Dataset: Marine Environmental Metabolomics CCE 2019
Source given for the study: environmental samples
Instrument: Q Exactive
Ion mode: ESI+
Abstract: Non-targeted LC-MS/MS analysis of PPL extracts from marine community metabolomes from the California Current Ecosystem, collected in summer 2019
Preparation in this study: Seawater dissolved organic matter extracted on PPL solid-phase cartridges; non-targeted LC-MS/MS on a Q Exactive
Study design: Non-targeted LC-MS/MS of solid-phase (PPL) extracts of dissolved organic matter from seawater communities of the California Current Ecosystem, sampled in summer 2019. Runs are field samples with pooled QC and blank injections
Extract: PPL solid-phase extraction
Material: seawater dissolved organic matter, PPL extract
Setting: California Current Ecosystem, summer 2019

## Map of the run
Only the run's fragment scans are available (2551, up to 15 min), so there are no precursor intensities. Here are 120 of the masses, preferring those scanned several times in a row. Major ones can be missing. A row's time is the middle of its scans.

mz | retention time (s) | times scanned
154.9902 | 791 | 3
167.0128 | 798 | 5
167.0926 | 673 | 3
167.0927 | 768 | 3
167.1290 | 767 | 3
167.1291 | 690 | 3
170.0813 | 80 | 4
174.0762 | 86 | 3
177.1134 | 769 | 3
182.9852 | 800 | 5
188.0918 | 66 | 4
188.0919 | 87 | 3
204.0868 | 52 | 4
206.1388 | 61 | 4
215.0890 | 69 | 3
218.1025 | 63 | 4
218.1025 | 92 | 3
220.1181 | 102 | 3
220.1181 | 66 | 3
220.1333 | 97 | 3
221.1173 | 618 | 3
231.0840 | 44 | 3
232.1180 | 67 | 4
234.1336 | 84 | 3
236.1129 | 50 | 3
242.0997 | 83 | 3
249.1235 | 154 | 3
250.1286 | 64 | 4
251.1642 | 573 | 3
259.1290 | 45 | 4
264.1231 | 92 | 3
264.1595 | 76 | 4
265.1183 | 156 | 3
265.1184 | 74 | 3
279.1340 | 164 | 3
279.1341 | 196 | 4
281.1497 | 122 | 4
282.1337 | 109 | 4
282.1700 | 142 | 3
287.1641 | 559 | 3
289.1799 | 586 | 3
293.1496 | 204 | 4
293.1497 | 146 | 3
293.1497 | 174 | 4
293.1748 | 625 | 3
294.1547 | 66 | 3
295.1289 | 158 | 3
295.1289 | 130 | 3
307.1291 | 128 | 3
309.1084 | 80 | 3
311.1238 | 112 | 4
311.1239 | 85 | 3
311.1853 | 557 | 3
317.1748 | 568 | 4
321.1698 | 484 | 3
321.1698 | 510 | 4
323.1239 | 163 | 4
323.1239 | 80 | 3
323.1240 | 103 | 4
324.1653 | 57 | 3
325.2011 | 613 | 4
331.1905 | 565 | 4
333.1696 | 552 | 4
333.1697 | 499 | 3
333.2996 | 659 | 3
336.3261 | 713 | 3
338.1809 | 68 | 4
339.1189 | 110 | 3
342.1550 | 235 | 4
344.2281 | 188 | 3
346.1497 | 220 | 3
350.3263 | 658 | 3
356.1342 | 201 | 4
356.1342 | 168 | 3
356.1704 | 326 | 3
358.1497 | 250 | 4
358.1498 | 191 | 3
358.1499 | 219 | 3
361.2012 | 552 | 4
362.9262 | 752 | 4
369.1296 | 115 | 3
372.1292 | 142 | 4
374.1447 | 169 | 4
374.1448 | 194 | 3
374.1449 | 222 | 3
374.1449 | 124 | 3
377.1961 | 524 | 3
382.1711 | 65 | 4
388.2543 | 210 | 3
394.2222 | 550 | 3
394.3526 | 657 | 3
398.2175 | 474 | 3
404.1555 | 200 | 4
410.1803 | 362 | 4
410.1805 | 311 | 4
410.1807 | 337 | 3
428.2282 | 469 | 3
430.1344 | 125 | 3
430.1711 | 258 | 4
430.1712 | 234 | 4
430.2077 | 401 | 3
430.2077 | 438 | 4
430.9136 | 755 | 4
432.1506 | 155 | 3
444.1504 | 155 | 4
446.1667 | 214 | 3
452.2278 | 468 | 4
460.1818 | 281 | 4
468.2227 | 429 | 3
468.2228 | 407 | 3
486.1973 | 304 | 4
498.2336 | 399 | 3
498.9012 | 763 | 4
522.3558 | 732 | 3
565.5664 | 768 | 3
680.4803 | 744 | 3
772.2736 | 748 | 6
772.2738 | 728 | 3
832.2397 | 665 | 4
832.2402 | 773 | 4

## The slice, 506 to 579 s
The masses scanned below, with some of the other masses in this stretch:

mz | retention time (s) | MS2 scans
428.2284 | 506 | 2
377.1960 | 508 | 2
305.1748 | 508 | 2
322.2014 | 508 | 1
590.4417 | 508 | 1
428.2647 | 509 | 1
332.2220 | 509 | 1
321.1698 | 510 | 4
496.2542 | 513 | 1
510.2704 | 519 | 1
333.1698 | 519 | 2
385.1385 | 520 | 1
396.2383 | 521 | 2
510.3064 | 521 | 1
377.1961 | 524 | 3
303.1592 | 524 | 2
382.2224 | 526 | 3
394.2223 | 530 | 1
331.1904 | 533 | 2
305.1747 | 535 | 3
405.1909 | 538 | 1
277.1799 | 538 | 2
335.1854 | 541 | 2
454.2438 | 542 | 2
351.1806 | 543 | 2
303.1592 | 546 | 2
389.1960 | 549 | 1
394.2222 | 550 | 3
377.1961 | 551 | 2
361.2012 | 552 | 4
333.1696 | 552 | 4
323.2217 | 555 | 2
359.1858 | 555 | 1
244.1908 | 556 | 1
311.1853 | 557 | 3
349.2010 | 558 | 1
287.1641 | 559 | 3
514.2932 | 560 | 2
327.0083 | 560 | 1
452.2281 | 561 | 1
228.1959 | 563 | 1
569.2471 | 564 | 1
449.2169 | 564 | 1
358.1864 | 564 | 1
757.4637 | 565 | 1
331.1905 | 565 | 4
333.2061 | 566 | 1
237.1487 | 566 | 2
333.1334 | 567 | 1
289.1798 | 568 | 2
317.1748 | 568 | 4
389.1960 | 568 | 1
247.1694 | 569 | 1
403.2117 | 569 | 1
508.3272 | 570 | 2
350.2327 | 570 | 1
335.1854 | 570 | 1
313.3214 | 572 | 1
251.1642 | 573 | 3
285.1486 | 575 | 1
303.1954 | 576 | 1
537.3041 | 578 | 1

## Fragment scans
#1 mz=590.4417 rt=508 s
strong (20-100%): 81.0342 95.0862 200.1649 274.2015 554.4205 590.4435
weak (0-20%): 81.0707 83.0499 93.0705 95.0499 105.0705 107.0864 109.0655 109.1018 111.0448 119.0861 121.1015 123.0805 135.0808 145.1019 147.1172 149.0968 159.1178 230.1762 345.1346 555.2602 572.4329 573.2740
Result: Ion formula C35H60NO6+; adduct and structure open.
Peaks: 81.0342: C5H5O+ | 81.0707: C6H9+ | 83.0499: C5H7O+ | 93.0705: C7H9+ | 95.0499: C6H7O+ | 95.0862: C7H11+ | 105.0705: C8H9+ | 107.0864: C8H11+ | 109.0655: C7H9O+ | 109.1018: C8H13+ | 111.0448: C6H7O2+ | 119.0861: C9H11+ | 121.1015: C9H13+ | 123.0805: C8H11O+ | 135.0808: C9H11O+ | 145.1019: C11H13+ | 147.1172: C11H15+ | 149.0968: C10H13O+ | 159.1178: C12H15+ | 200.1649: C11H22NO2+ | 230.1762: C12H24NO3+ | 274.2015: C14H28NO4+ | 572.4329: C35H58NO5+ (H2O lost) | 590.4435: C35H60NO6+ precursor

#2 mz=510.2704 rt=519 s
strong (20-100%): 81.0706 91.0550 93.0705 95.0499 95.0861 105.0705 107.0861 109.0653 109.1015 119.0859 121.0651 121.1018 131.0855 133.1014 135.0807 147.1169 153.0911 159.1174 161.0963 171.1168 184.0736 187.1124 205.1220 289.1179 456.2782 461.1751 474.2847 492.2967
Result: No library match. Formula: undetermined. By mass alone: 161.0963 C11H13O+, 159.1174 C12H15+, 147.1169 C11H15+, 135.0807 C9H11O+, 133.1014 C10H13+, 121.1018 C9H13+, 121.0651 C8H9O+, 119.0859 C9H11+, 109.1015 C8H13+, 109.0653 C7H9O+, 107.0861 C8H11+, 105.0705 C8H9+, 95.0861 C7H11+, 95.0499 C6H7O+, 93.0705 C7H9+, 91.0550 C7H7+, 81.0706 C6H9+.

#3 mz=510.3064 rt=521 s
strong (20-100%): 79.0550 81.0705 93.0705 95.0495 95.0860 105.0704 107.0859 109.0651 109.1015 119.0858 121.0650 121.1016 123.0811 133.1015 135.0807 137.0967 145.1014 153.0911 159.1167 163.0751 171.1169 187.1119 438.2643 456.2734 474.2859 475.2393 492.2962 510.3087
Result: Ion formula C27H44NO8+; adduct and structure open.
Peaks: 79.0550: C6H7+ | 81.0705: C6H9+ | 93.0705: C7H9+ | 95.0495: C6H7O+ | 95.0860: C7H11+ | 105.0704: C8H9+ | 107.0859: C8H11+ | 109.0651: C7H9O+ | 109.1015: C8H13+ | 119.0858: C9H11+ | 121.0650: C8H9O+ | 121.1016: C9H13+ | 123.0811: C8H11O+ | 133.1015: C10H13+ | 135.0807: C9H11O+ | 137.0967: C9H13O+ | 145.1014: C11H13+ | 153.0911: C9H13O2+ | 159.1167: C12H15+ | 163.0751: C10H11O2+ | 171.1169: C13H15+ | 187.1119: C13H15O+ | 438.2643: C27H36NO4+ | 456.2734: C24H40O8+• | 474.2859: C27H40NO6+ (2 H2O lost) | 492.2962: C27H42NO7+ (H2O lost) | 510.3087: C27H44NO8+ precursor

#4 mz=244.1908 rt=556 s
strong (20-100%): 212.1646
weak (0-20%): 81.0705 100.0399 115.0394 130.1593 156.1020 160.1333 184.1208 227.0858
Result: C13H26NO3+; most likely C13H25NO3 as [M+H]+. No structure assigned. Class: Fatty Acyls.
Peaks: 100.0399: C4H6NO2+ | 115.0394: C5H7O3+ | 130.1593: C8H20N+ | 156.1020: C8H14NO2+ (C5H12O lost) | 212.1646: C12H22NO2+ (CH4O lost)
Ranked candidates for C13H25NO3 [M+H]+: methyl 4-[bis(2-methylpropyl)amino]-4-oxobutanoate, COC(=O)CCC(=O)N(CC(C)C)CC(C)C, p=24% | CCCCN(CCCC)C(=O)CCC(=O)OC (in silico), p=15% | something else, p=61%

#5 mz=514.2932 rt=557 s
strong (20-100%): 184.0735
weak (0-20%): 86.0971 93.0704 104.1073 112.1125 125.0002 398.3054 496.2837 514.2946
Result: Fragments are those of a lysophosphatidylcholine. Mass fits LPC 18:5, C26H44NO7P, as [M+H]+.
Peaks: 86.0971: C5H12N+ | 112.1125: C7H14N+ | 125.0002: C2H6O4P+ | 184.0735: C5H15NO4P+ | 496.2837: C26H43NO6P+ (H2O lost) | 514.2946: C26H45NO7P+ precursor

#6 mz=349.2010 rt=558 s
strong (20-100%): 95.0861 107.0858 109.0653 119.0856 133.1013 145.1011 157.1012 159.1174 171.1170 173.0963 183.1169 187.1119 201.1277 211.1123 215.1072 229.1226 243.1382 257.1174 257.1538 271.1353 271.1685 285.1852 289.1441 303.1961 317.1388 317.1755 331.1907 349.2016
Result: C20H29O5+; most likely C20H28O5 as [M+H]+. No structure assigned.
Peaks: 95.0861: C7H11+ | 107.0858: C8H11+ | 109.0653: C7H9O+ | 119.0856: C9H11+ | 133.1013: C10H13+ | 145.1011: C11H13+ | 157.1012: C12H13+ | 159.1174: C12H15+ | 171.1170: C13H15+ | 173.0963: C12H13O+ | 183.1169: C14H15+ | 187.1119: C13H15O+ | 201.1277: C14H17O+ | 215.1072: C14H15O2+ | 229.1226: C15H17O2+ | 243.1382: C16H19O2+ | 257.1538: C17H21O2+ (C3H8O3 lost) | 285.1852: C19H25O2+ (CH2O2 + H2O lost) | 289.1441: C17H21O4+ (C3H8O lost) | 303.1961: C19H27O3+ (CH2O2 lost) | 317.1755: C19H25O4+ (CH4O lost) | 331.1907: C20H27O4+ (H2O lost) | 349.2016: C20H29O5+ precursor

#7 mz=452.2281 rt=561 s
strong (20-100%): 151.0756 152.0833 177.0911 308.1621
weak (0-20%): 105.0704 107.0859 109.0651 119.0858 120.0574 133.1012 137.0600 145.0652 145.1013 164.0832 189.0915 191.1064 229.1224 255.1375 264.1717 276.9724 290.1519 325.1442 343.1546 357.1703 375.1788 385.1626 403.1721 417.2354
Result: C23H34NO8+; most likely C23H30O8 as [M+NH4]+. No structure assigned.
Peaks: 105.0704: C8H9+ | 107.0859: C8H11+ | 109.0651: C7H9O+ | 119.0858: C9H11+ | 133.1012: C10H13+ | 137.0600: C8H9O2+ | 145.0652: C10H9O+ | 145.1013: C11H13+ | 151.0756: C9H11O2+ | 152.0833: C9H12O2+• | 177.0911: C11H13O2+ | 189.0915: C12H13O2+ | 191.1064: C12H15O2+ | 229.1224: C15H17O2+ | 308.1621: C17H24O5+• | 325.1442: C20H21O4+ | 343.1546: C20H23O5+ | 357.1703: C21H25O5+

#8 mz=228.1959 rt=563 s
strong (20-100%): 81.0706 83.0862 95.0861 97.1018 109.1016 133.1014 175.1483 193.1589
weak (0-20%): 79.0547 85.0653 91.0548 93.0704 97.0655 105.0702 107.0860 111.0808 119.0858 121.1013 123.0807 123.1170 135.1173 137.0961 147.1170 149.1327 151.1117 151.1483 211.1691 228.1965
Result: Ion formula C13H26NO2+; adduct and structure open. Class: Fatty Acyls.
Peaks: 79.0547: C6H7+ | 81.0706: C6H9+ | 83.0862: C6H11+ | 85.0653: C5H9O+ | 91.0548: C7H7+ | 93.0704: C7H9+ | 95.0861: C7H11+ | 97.0655: C6H9O+ | 97.1018: C7H13+ | 105.0702: C8H9+ | 107.0860: C8H11+ | 109.1016: C8H13+ | 111.0808: C7H11O+ | 119.0858: C9H11+ | 121.1013: C9H13+ | 123.1170: C9H15+ | 133.1014: C10H13+ | 135.1173: C10H15+ | 147.1170: C11H15+ | 149.1327: C11H17+ | 151.1117: C10H15O+ | 151.1483: C11H19+ (C2H7NO2 lost) | 175.1483: C13H19+ (2 H2O + NH3 lost) | 193.1589: C13H21O+ (H2O + NH3 lost) | 211.1691: C13H23O2+ (NH3 lost) | 228.1965: C13H26NO2+ precursor

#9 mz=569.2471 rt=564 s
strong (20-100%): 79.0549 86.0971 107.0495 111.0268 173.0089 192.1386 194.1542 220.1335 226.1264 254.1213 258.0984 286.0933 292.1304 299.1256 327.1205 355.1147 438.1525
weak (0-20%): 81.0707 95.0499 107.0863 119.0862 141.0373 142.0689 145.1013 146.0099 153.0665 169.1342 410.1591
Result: C26H41N4O6S2+; most likely C26H40N4O6S2 as [M+H]+. No structure assigned.
Peaks: 79.0549: C6H7+ | 81.0707: C6H9+ | 86.0971: C5H12N+ | 95.0499: C6H7O+ | 107.0495: C7H7O+ | 107.0863: C8H11+ | 111.0268: C6H7S+ | 119.0862: C9H11+ | 141.0373: C7H9OS+ | 142.0689: C7H12NS+ | 145.1013: C11H13+ | 153.0665: C7H9N2O2+ | 169.1342: C9H17N2O+ | 192.1386: C12H18NO+ | 194.1542: C12H20NO+ | 220.1335: C13H18NO2+ | 226.1264: C12H20NOS+ | 254.1213: C13H20NO2S+ | 286.0933: C13H20NO2S2+ | 292.1304: C14H18N3O4+ | 355.1147: C16H23N2O3S2+ | 410.1591: C19H28N3O3S2+ | 438.1525: C20H28N3O4S2+

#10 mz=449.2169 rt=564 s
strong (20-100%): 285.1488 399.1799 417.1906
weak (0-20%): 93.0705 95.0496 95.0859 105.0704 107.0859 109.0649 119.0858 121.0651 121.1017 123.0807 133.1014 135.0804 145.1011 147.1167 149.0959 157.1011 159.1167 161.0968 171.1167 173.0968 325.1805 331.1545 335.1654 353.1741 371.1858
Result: C24H33O8+; most likely C24H32O8 as [M+H]+. No structure assigned.
Peaks: 93.0705: C7H9+ | 95.0496: C6H7O+ | 95.0859: C7H11+ | 105.0704: C8H9+ | 107.0859: C8H11+ | 109.0649: C7H9O+ | 119.0858: C9H11+ | 121.0651: C8H9O+ | 121.1017: C9H13+ | 123.0807: C8H11O+ | 133.1014: C10H13+ | 135.0804: C9H11O+ | 145.1011: C11H13+ | 147.1167: C11H15+ | 149.0959: C10H13O+ | 157.1011: C12H13+ | 159.1167: C12H15+ | 161.0968: C11H13O+ | 171.1167: C13H15+ | 173.0968: C12H13O+ | 285.1488: C18H21O3+ | 325.1805: C21H25O3+ | 331.1545: C19H23O5+ | 335.1654: C22H23O3+ | 371.1858: C22H27O5+ (C2H6O3 lost)

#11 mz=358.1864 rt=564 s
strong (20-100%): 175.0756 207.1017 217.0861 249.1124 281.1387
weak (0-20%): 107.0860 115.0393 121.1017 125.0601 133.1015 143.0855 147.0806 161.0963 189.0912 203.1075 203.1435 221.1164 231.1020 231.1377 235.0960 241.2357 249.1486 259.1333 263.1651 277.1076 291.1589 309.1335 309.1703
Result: C17H28NO7+; most likely C17H24O7 as [M+NH4]+. No structure assigned.
Peaks: 107.0860: C8H11+ | 115.0393: C5H7O3+ | 121.1017: C9H13+ | 125.0601: C7H9O2+ | 133.1015: C10H13+ | 143.0855: C11H11+ | 147.0806: C10H11O+ | 161.0963: C11H13O+ | 175.0756: C11H11O2+ | 189.0912: C12H13O2+ | 203.1435: C14H19O+ | 207.1017: C12H15O3+ | 231.1020: C14H15O3+ | 249.1124: C14H17O4+ | 249.1486: C15H21O3+ | 259.1333: C16H19O3+ | 263.1651: C16H23O3+ (CH5NO4 lost) | 277.1076: C15H17O5+ | 281.1387: C15H21O5+ (C2H7NO2 lost) | 309.1335: C16H21O6+

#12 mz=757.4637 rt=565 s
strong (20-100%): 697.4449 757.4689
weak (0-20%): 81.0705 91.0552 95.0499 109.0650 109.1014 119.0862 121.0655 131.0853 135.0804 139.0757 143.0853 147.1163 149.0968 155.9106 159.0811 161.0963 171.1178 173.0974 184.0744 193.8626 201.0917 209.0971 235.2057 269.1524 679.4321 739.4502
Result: Tentative composition C42H65N2O10+. This scan alone may not settle the call.
Peaks: 81.0705: C6H9+ | 91.0552: C7H7+ | 95.0499: C6H7O+ | 109.0650: C7H9O+ | 109.1014: C8H13+ | 119.0862: C9H11+ | 121.0655: C8H9O+ | 131.0853: C10H11+ | 135.0804: C9H11O+ | 139.0757: C8H11O2+ | 143.0853: C11H11+ | 149.0968: C10H13O+ | 159.0811: C11H11O+ | 161.0963: C11H13O+ | 171.1178: C13H15+ | 173.0974: C12H13O+ | 201.0917: C13H13O2+ | 209.0971: C15H13O+ | 235.2057: C16H27O+ | 697.4449: C40H61N2O8+ (C2H4O2 lost) | 757.4689: C42H65N2O10+ precursor

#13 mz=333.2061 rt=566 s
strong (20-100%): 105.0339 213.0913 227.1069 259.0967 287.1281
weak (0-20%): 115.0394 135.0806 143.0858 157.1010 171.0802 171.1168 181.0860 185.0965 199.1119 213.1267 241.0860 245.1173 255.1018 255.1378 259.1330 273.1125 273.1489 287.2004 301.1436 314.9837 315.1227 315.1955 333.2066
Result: C20H29O4+; most likely C20H28O4 as [M+H]+. No structure assigned. Much of the strong signal is not assigned to this ion.

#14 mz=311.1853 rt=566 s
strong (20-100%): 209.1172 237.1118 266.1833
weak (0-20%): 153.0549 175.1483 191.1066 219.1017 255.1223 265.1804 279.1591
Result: Tentative composition C17H27O5+. This scan alone may not settle the call. Much of the strong signal is not assigned to this ion.

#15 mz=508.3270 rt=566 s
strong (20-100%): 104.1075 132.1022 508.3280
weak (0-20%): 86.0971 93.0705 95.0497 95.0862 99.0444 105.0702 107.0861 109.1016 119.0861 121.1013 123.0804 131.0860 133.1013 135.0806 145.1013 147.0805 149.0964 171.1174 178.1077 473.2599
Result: Tentatively CCC=CCC=CCC=CCC=CCC=CCC(=O)OCC(O)COC(OCC[N+](C)(C)C)C(=O)[O-] or a related isomer (C28H45NO7, [M+H]+).
Peaks: 86.0971: C5H12N+ | 95.0862: C7H11+ | 104.1075: C5H14NO+ | 107.0861: C8H11+ | 119.0861: C9H11+ | 132.1022: C6H14NO2+ | 145.1013: C11H13+ | 178.1077: C7H16NO4+ | 508.3280: C28H46NO7+ precursor

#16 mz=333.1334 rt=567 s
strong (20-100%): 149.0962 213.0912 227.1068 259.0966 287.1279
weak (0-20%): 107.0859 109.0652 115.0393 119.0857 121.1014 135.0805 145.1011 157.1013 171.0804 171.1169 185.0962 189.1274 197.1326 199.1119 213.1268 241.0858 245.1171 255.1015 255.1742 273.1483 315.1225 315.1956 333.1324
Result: C18H21O6+; most likely C18H20O6 as [M+H]+. No structure assigned.
Peaks: 107.0859: C8H11+ | 109.0652: C7H9O+ | 115.0393: C5H7O3+ | 119.0857: C9H11+ | 121.1014: C9H13+ | 135.0805: C9H11O+ | 145.1011: C11H13+ | 149.0962: C10H13O+ | 157.1013: C12H13+ | 171.0804: C12H11O+ | 171.1169: C13H15+ | 185.0962: C13H13O+ | 189.1274: C13H17O+ | 197.1326: C15H17+ | 199.1119: C14H15O+ | 213.0912: C14H13O2+ | 227.1068: C15H15O2+ | 259.0966: C15H15O4+ (C3H6O2 lost) | 333.1324: C18H21O6+ precursor

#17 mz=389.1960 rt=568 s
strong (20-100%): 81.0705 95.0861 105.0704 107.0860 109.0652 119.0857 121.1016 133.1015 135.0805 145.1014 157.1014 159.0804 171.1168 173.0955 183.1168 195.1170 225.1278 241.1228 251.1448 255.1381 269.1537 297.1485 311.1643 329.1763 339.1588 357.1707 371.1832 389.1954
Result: Ion formula C22H29O6+; adduct and structure open.
Peaks: 81.0705: C6H9+ | 95.0861: C7H11+ | 105.0704: C8H9+ | 107.0860: C8H11+ | 109.0652: C7H9O+ | 119.0857: C9H11+ | 121.1016: C9H13+ | 133.1015: C10H13+ | 135.0805: C9H11O+ | 145.1014: C11H13+ | 157.1014: C12H13+ | 159.0804: C11H11O+ | 171.1168: C13H15+ | 183.1168: C14H15+ | 195.1170: C15H15+ | 225.1278: C16H17O+ | 241.1228: C16H17O2+ | 251.1448: C18H19O+ | 255.1381: C17H19O2+ | 269.1537: C18H21O2+ | 311.1643: C20H23O3+ (C2H6O3 lost) | 329.1763: C20H25O4+ (C2H4O2 lost) | 357.1707: C21H25O5+ (CH4O lost) | 389.1954: C22H29O6+ precursor

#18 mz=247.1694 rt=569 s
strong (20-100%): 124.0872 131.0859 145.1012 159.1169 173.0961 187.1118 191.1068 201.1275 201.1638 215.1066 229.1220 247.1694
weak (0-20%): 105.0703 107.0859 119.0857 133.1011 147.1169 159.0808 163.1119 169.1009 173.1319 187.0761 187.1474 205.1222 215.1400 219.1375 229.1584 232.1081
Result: Ion formula C16H23O2+; adduct and structure open.
Peaks: 105.0703: C8H9+ | 107.0859: C8H11+ | 119.0857: C9H11+ | 131.0859: C10H11+ | 133.1011: C10H13+ | 145.1012: C11H13+ | 147.1169: C11H15+ | 159.0808: C11H11O+ (C5H12O lost) | 159.1169: C12H15+ (C4H8O2 lost) | 163.1119: C11H15O+ (C5H8O lost) | 169.1009: C13H13+ | 173.0961: C12H13O+ (C4H10O lost) | 187.1118: C13H15O+ (C3H8O lost) | 191.1068: C12H15O2+ (C4H8 lost) | 201.1275: C14H17O+ (C2H6O lost) | 201.1638: C15H21+ (CH2O2 lost) | 205.1222: C13H17O2+ (C3H6 lost) | 247.1694: C16H23O2+ precursor

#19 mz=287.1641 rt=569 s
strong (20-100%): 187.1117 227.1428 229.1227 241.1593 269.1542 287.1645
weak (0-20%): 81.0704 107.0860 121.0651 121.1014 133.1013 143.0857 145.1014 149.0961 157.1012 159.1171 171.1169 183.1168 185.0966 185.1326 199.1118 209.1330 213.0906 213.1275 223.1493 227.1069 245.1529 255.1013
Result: Ion formula C18H23O3+; adduct and structure open.
Peaks: 81.0704: C6H9+ | 107.0860: C8H11+ | 121.0651: C8H9O+ | 121.1014: C9H13+ | 133.1013: C10H13+ | 143.0857: C11H11+ | 145.1014: C11H13+ | 149.0961: C10H13O+ | 157.1012: C12H13+ | 159.1171: C12H15+ | 171.1169: C13H15+ | 183.1168: C14H15+ | 185.0966: C13H13O+ | 185.1326: C14H17+ | 187.1117: C13H15O+ | 199.1118: C14H15O+ (C4H8O2 lost) | 209.1330: C16H17+ (C2H6O3 lost) | 213.1275: C15H17O+ (C3H6O2 lost) | 223.1493: C17H19+ (CH2O2 + H2O lost) | 227.1069: C15H15O2+ (C3H8O lost) | 229.1227: C15H17O2+ (C3H6O lost) | 241.1593: C17H21O+ (CH2O2 lost) | 269.1542: C18H21O2+ (H2O lost) | 287.1645: C18H23O3+ precursor

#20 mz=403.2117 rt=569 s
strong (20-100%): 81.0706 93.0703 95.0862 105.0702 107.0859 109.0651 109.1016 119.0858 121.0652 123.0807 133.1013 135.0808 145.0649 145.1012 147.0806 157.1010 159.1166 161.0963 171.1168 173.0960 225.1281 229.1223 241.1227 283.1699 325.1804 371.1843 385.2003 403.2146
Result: Ion formula C23H31O6+; adduct and structure open.
Peaks: 81.0706: C6H9+ | 93.0703: C7H9+ | 95.0862: C7H11+ | 105.0702: C8H9+ | 107.0859: C8H11+ | 109.0651: C7H9O+ | 109.1016: C8H13+ | 119.0858: C9H11+ | 121.0652: C8H9O+ | 123.0807: C8H11O+ | 133.1013: C10H13+ | 135.0808: C9H11O+ | 145.0649: C10H9O+ | 145.1012: C11H13+ | 147.0806: C10H11O+ | 157.1010: C12H13+ | 159.1166: C12H15+ | 161.0963: C11H13O+ | 171.1168: C13H15+ | 173.0960: C12H13O+ | 225.1281: C16H17O+ | 229.1223: C15H17O2+ | 241.1227: C16H17O2+ | 283.1699: C19H23O2+ | 325.1804: C21H25O3+ (C2H6O3 lost) | 403.2146: C23H31O6+ precursor

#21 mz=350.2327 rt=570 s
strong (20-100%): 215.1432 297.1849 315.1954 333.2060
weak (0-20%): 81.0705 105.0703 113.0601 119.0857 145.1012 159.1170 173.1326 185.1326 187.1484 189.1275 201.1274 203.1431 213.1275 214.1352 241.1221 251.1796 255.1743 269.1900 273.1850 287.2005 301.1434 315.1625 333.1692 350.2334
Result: Comes out with scan 13, and the two masses fit one molecule, C20H28O4, as [M+H]+ there and [M+NH4]+ here. That would make the ion C20H32NO4+.

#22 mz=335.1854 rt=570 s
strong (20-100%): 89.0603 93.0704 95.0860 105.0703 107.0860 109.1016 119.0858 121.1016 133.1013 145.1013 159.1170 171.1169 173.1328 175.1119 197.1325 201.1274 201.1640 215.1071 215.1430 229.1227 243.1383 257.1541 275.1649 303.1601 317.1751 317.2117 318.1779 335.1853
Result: Ion formula C19H27O5+; adduct and structure open.
Peaks: 93.0704: C7H9+ | 95.0860: C7H11+ | 105.0703: C8H9+ | 107.0860: C8H11+ | 109.1016: C8H13+ | 119.0858: C9H11+ | 121.1016: C9H13+ | 133.1013: C10H13+ | 145.1013: C11H13+ | 159.1170: C12H15+ | 171.1169: C13H15+ | 173.1328: C13H17+ | 175.1119: C12H15O+ | 197.1325: C15H17+ | 201.1274: C14H17O+ | 201.1640: C15H21+ | 215.1071: C14H15O2+ | 215.1430: C15H19O+ | 229.1227: C15H17O2+ | 243.1383: C16H19O2+ (C3H8O3 lost) | 257.1541: C17H21O2+ (C2H6O3 lost) | 275.1649: C17H23O3+ (C2H4O2 lost) | 303.1601: C18H23O4+ (CH4O lost) | 317.1751: C19H25O4+ (H2O lost) | 335.1853: C19H27O5+ precursor

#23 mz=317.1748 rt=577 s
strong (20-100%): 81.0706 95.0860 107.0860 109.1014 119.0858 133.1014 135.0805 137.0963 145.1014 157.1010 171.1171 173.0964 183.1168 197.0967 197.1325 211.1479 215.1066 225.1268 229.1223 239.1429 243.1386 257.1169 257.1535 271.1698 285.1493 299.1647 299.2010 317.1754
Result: Ion formula C19H25O4+; adduct and structure open.
Peaks: 81.0706: C6H9+ | 95.0860: C7H11+ | 107.0860: C8H11+ | 109.1014: C8H13+ | 119.0858: C9H11+ | 133.1014: C10H13+ | 135.0805: C9H11O+ | 137.0963: C9H13O+ | 145.1014: C11H13+ | 157.1010: C12H13+ | 171.1171: C13H15+ | 173.0964: C12H13O+ | 183.1168: C14H15+ | 197.0967: C14H13O+ | 197.1325: C15H17+ | 215.1066: C14H15O2+ | 229.1223: C15H17O2+ (C4H8O2 lost) | 243.1386: C16H19O2+ (C3H6O2 lost) | 271.1698: C18H23O2+ (CH2O2 lost) | 285.1493: C18H21O3+ (CH4O lost) | 299.1647: C19H23O3+ (H2O lost) | 317.1754: C19H25O4+ precursor

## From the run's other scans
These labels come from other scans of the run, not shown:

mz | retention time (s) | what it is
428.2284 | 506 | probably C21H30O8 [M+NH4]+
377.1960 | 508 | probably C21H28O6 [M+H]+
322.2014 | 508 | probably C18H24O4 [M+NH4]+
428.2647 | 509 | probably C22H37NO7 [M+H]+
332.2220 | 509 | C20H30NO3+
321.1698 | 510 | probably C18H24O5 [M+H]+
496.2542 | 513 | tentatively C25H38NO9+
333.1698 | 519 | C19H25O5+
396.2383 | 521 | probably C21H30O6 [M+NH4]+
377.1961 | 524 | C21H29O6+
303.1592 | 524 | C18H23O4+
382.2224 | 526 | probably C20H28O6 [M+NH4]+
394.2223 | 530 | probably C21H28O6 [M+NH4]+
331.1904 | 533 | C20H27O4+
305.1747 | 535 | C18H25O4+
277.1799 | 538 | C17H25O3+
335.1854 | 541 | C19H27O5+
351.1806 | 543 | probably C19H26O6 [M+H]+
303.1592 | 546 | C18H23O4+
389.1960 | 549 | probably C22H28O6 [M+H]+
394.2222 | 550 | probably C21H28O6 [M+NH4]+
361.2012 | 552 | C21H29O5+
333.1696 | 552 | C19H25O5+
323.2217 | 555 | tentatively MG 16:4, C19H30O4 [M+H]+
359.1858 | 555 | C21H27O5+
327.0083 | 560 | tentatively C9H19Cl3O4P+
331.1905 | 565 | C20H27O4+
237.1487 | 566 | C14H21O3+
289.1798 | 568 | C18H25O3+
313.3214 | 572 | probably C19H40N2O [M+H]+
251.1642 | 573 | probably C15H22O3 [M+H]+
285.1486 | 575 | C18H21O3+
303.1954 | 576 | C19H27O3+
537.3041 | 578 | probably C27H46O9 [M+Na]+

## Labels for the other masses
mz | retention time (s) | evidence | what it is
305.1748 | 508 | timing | probably [M+H]+ of the molecule that gives 322.2014 (C18H24O4)
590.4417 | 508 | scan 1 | C35H60NO6+
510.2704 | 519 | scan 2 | unknown
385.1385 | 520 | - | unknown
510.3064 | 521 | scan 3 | C27H44NO8+
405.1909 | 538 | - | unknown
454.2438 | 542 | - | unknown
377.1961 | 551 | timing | probably [M+H]+ of the molecule that gives 394.2222 (C21H28O6)
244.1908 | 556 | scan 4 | probably C13H25NO3 [M+H]+
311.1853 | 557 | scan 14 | tentatively C17H27O5+ (the spectrum may be mixed)
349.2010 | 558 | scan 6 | probably C20H28O5 [M+H]+
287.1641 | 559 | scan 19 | C18H23O3+
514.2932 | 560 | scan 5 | LPC 18:5, C26H44NO7P [M+H]+
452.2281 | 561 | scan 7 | probably C23H30O8 [M+NH4]+
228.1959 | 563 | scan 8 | C13H26NO2+
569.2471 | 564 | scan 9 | probably C26H40N4O6S2 [M+H]+
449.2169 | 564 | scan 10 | probably C24H32O8 [M+H]+
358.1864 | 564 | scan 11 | probably C17H24O7 [M+NH4]+
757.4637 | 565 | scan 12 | tentatively C42H65N2O10+
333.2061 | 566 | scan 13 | probably C20H28O4 [M+H]+ (the spectrum may be mixed)
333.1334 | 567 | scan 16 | probably C18H20O6 [M+H]+
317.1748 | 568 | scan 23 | C19H25O4+
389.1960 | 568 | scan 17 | C22H29O6+
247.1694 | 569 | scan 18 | C16H23O2+
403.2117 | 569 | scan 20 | C23H31O6+
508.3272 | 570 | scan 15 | tentatively CCC=CCC=CCC=CCC=CCC=CCC(=O)OCC(O)COC(OCC[N+](C)(C)C)C(=O)[O-] or an isomer, C28H45NO7 [M+H]+
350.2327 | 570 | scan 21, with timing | probably [M+NH4]+ of the molecule that gives 333.2061 (C20H28O4)
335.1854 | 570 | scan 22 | C19H27O5+

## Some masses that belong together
- At 508 s, 2 masses probably come from one molecule, C18H24O4: 322.2014 [M+NH4]+ and 305.1748 [M+H]+.
- At 550 s, 2 masses probably come from one molecule, C21H28O6: 394.2222 [M+NH4]+ and 377.1961 [M+H]+.
- At 566 s, 2 masses probably come from one molecule, C20H28O4: 333.2061 [M+H]+ and 350.2327 [M+NH4]+.